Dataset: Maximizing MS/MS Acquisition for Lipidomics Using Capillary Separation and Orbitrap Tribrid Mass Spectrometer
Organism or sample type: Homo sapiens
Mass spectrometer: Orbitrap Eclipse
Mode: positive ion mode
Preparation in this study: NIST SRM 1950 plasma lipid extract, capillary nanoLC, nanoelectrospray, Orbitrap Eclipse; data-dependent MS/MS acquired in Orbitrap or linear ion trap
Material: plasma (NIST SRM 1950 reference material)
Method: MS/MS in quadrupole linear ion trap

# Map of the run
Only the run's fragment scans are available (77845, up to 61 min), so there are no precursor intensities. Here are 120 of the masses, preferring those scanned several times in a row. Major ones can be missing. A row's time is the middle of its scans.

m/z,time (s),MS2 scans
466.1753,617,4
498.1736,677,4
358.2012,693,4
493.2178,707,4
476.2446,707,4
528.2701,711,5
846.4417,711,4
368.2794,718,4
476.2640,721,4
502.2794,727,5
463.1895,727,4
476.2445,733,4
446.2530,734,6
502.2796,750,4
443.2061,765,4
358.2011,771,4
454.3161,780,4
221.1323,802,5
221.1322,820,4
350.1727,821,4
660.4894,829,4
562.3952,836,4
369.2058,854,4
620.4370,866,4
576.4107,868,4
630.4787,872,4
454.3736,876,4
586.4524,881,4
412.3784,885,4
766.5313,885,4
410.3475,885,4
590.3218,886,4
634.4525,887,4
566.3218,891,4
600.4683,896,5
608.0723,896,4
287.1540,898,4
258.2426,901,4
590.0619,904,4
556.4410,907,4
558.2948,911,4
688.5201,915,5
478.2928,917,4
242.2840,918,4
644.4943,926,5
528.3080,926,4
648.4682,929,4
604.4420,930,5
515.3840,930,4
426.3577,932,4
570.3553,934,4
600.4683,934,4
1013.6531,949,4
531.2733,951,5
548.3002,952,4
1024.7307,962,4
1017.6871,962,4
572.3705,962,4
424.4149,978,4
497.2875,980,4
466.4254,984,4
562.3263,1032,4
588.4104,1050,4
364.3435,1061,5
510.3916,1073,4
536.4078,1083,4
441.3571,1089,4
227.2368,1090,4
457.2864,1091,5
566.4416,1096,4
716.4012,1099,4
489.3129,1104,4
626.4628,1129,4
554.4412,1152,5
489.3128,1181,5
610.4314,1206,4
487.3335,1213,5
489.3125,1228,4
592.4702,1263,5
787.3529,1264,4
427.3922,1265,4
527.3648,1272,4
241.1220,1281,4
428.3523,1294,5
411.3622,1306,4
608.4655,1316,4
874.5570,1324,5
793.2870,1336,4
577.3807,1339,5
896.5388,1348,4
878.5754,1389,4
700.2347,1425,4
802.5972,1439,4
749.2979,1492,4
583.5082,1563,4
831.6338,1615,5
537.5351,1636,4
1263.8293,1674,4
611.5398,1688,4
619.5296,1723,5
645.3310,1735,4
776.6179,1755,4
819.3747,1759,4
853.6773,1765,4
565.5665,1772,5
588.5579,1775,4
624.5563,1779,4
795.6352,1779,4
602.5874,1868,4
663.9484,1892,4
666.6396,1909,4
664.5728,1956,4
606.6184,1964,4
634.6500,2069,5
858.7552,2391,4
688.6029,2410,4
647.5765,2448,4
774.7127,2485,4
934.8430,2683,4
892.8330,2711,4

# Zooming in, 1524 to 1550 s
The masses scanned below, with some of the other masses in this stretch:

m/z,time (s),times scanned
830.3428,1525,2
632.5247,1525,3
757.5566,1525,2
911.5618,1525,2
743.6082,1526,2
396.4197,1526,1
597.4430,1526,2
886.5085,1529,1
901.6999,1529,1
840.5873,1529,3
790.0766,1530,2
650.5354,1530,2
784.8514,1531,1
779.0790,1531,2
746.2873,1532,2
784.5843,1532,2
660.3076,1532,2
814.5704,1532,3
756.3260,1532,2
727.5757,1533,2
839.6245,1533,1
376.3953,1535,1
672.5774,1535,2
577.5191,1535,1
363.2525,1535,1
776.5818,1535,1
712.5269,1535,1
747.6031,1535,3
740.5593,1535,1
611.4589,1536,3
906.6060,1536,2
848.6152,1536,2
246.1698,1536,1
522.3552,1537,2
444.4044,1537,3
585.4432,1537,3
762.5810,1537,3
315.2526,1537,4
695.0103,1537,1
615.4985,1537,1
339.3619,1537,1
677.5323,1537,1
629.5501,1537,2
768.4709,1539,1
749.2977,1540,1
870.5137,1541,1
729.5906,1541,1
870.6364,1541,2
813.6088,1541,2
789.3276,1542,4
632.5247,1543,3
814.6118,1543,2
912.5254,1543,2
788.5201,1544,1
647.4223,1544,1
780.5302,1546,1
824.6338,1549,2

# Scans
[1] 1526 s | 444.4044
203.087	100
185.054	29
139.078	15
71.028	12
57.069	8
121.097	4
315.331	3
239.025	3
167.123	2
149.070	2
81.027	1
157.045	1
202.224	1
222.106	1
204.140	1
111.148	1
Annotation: The ion is C26H54NO4+. A better scan would help confirm this.

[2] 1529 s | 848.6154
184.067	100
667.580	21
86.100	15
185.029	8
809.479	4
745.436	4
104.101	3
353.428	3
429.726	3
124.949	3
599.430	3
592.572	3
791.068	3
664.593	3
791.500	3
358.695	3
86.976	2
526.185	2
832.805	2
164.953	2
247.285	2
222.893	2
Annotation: Best ion formula, uncertain: C49H87NO8P+. Some main peaks are unassigned, so the spectrum may be mixed.

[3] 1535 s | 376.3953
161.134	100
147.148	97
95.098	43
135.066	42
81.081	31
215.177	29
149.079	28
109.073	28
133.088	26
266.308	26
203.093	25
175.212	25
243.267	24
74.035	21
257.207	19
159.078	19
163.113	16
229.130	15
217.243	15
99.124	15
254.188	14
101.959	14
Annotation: No annotation.

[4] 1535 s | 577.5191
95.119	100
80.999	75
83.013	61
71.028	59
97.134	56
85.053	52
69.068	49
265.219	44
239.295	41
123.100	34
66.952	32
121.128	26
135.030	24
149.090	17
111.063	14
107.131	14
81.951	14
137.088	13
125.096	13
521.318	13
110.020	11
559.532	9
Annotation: Unknown.

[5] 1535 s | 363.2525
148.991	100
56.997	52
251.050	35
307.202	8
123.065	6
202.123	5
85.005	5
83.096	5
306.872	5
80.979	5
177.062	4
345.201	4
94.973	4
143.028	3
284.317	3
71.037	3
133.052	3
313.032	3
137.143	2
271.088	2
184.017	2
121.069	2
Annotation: No annotation.

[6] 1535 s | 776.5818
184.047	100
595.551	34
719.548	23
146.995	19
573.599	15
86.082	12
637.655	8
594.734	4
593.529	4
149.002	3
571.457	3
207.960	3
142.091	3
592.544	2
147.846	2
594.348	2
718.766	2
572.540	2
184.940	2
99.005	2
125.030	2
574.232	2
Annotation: Best ion formula, uncertain: C42H83NO9P+. A better scan would help confirm this. Some main peaks are unassigned, so the spectrum may be mixed.

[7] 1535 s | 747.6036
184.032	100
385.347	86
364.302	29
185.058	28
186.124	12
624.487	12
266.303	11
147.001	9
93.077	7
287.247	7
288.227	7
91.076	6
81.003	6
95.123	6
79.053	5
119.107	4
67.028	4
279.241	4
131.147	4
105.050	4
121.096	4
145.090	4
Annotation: Best ion formula, uncertain: C41H84N2O7P+. A better scan would help confirm this.

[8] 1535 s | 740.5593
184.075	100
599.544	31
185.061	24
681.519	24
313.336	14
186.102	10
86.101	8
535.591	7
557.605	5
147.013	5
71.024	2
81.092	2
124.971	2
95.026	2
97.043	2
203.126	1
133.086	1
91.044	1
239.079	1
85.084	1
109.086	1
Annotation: The ion is C42H79NO7P+. Likely class: Glycerophospholipids.
Peak formulas, by exact mass: m/z 184.075 C12H10NO+ | m/z 681.519 C40H74O6P+ (C2H5NO lost)

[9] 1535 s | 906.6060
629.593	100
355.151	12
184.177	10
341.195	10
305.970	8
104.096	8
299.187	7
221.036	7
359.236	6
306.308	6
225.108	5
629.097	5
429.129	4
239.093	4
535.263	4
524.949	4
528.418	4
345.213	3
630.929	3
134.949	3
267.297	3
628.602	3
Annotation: Best ion formula, uncertain: C47H89NO13P+. A better scan would help confirm this.
Peak formulas, by exact mass: m/z 221.036 C11H10O3P+ | m/z 341.195 C18H29O6+ | m/z 355.151 C14H28O8P+ | m/z 359.236 C26H31O+ | m/z 429.129 C19H26O9P+

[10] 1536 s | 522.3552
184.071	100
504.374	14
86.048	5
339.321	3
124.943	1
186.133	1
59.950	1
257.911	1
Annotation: The ion is C26H53NO7P+. A better scan would help confirm this.

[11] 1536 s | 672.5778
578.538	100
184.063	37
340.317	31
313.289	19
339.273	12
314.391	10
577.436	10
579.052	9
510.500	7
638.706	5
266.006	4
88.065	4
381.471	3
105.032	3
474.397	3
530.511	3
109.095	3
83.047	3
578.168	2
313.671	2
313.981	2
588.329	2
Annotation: The ion is C39H78NO7+. A better scan would help confirm this.

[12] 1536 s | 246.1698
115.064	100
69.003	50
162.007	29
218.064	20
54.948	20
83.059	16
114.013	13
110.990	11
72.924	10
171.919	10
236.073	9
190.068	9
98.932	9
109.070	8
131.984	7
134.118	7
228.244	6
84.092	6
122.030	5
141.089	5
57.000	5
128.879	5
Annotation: Best ion formula, uncertain: C12H24NO4+. Some main peaks are unassigned, so the spectrum may be mixed.

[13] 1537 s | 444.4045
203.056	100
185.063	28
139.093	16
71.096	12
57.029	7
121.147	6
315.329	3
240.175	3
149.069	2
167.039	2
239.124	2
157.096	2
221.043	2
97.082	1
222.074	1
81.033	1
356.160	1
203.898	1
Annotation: Best ion formula, uncertain: C26H54NO4+.

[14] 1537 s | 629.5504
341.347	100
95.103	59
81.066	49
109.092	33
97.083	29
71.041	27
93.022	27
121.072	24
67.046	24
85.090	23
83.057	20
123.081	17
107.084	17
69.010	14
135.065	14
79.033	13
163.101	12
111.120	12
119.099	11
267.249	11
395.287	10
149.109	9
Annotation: Best ion formula, uncertain: C41H73O4+.

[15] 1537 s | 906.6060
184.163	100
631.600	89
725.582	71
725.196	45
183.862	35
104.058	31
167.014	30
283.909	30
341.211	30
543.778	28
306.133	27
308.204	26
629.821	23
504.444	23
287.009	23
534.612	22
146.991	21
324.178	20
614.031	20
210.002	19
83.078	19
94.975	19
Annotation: Best ion formula, uncertain: C47H89NO13P+. A better scan would help confirm this. Some main peaks are unassigned, so the spectrum may be mixed.

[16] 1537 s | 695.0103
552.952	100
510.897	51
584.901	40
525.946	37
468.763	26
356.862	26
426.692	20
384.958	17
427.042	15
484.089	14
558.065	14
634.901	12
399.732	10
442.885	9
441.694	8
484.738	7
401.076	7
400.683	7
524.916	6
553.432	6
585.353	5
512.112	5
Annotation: Likely inorganic or metal-containing ion.

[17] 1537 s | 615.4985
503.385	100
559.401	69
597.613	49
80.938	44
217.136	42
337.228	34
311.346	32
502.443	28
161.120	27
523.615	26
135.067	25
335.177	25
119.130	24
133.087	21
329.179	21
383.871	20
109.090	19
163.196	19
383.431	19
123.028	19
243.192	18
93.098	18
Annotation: Best ion formula, uncertain: C39H67O5+. A better scan would help confirm this. Some main peaks are unassigned, so the spectrum may be mixed.

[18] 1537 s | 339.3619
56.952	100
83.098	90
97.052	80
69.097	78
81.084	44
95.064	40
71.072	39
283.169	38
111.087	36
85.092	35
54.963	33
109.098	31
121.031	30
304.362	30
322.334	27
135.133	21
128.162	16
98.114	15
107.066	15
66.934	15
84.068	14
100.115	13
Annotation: Neutral losses: NH3 to 322.334.

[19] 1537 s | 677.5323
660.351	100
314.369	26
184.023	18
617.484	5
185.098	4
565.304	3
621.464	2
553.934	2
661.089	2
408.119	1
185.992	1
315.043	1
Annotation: The ion is C39H74NaO7+. This ion alone may not settle the call. Some main peaks are unassigned, so the spectrum may be mixed.

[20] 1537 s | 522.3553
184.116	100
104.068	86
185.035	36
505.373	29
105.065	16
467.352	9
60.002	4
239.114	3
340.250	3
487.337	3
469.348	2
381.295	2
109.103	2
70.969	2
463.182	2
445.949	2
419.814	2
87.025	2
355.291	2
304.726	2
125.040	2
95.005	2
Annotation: The ion is C26H53NO7P+. A better scan would help confirm this. Some main peaks are unassigned, so the spectrum may be mixed.

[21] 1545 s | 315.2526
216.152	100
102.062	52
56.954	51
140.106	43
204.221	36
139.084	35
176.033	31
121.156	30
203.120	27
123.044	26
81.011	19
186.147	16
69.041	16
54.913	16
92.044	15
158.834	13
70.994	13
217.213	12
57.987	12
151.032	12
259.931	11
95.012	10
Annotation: Best ion formula, uncertain: C18H35O4+. A better scan would help confirm this. Some main peaks are unassigned, so the spectrum may be mixed.

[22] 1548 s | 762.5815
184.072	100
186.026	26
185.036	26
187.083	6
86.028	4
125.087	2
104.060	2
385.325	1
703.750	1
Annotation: Best ion formula, uncertain: C45H81NO6P+.
Peak formulas, by exact mass: m/z 184.072 C5H15NO4P+ | m/z 185.036 C8H10O3P+

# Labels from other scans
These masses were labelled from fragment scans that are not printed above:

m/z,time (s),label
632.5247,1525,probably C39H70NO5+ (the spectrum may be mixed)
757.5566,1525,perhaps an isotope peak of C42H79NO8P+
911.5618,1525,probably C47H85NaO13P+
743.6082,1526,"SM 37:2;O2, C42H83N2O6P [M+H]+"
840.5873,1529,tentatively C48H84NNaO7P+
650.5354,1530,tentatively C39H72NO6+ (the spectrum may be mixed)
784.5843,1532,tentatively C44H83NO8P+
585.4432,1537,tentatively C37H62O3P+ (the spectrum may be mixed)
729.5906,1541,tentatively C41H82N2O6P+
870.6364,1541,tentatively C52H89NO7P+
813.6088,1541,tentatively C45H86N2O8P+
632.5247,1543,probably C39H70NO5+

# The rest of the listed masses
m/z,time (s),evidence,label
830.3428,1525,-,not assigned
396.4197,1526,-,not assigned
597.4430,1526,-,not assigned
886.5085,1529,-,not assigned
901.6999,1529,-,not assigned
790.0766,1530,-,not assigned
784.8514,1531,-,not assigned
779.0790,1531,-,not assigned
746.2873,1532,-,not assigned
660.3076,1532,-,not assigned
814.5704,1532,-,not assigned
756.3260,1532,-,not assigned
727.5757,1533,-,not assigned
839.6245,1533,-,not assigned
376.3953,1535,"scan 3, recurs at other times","not assigned (perhaps background, or a peak's tail)"
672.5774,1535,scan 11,probably C39H78NO7+
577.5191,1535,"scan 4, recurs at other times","not assigned (perhaps background, or a peak's tail)"
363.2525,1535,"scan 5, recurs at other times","not assigned (perhaps background, or a peak's tail)"
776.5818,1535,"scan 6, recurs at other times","tentatively C42H83NO9P+ (the spectrum may be mixed) (perhaps background, or a peak's tail)"
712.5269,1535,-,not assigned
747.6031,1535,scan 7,tentatively C41H84N2O7P+
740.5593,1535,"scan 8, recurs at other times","C42H79NO7P+ (perhaps background, or a peak's tail)"
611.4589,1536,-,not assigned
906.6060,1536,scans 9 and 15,tentatively C47H89NO13P+
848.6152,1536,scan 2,tentatively C49H87NO8P+ (the spectrum may be mixed)
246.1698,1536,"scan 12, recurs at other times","tentatively C12H24NO4+ (the spectrum may be mixed) (perhaps background, or a peak's tail)"
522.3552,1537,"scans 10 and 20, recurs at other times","probably C26H53NO7P+ (perhaps background, or a peak's tail)"
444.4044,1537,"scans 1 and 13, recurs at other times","probably C26H54NO4+ (perhaps background, or a peak's tail)"
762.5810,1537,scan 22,tentatively C45H81NO6P+
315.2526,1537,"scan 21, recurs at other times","tentatively C18H35O4+ (the spectrum may be mixed) (perhaps background, or a peak's tail)"
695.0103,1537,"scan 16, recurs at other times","probably an inorganic or metal-containing ion (perhaps background, or a peak's tail)"
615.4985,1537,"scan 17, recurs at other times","tentatively C39H67O5+ (the spectrum may be mixed) (perhaps background, or a peak's tail)"
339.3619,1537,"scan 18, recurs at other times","not assigned (perhaps background, or a peak's tail)"
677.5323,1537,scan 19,probably C39H74NaO7+ (the spectrum may be mixed)
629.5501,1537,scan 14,tentatively C41H73O4+
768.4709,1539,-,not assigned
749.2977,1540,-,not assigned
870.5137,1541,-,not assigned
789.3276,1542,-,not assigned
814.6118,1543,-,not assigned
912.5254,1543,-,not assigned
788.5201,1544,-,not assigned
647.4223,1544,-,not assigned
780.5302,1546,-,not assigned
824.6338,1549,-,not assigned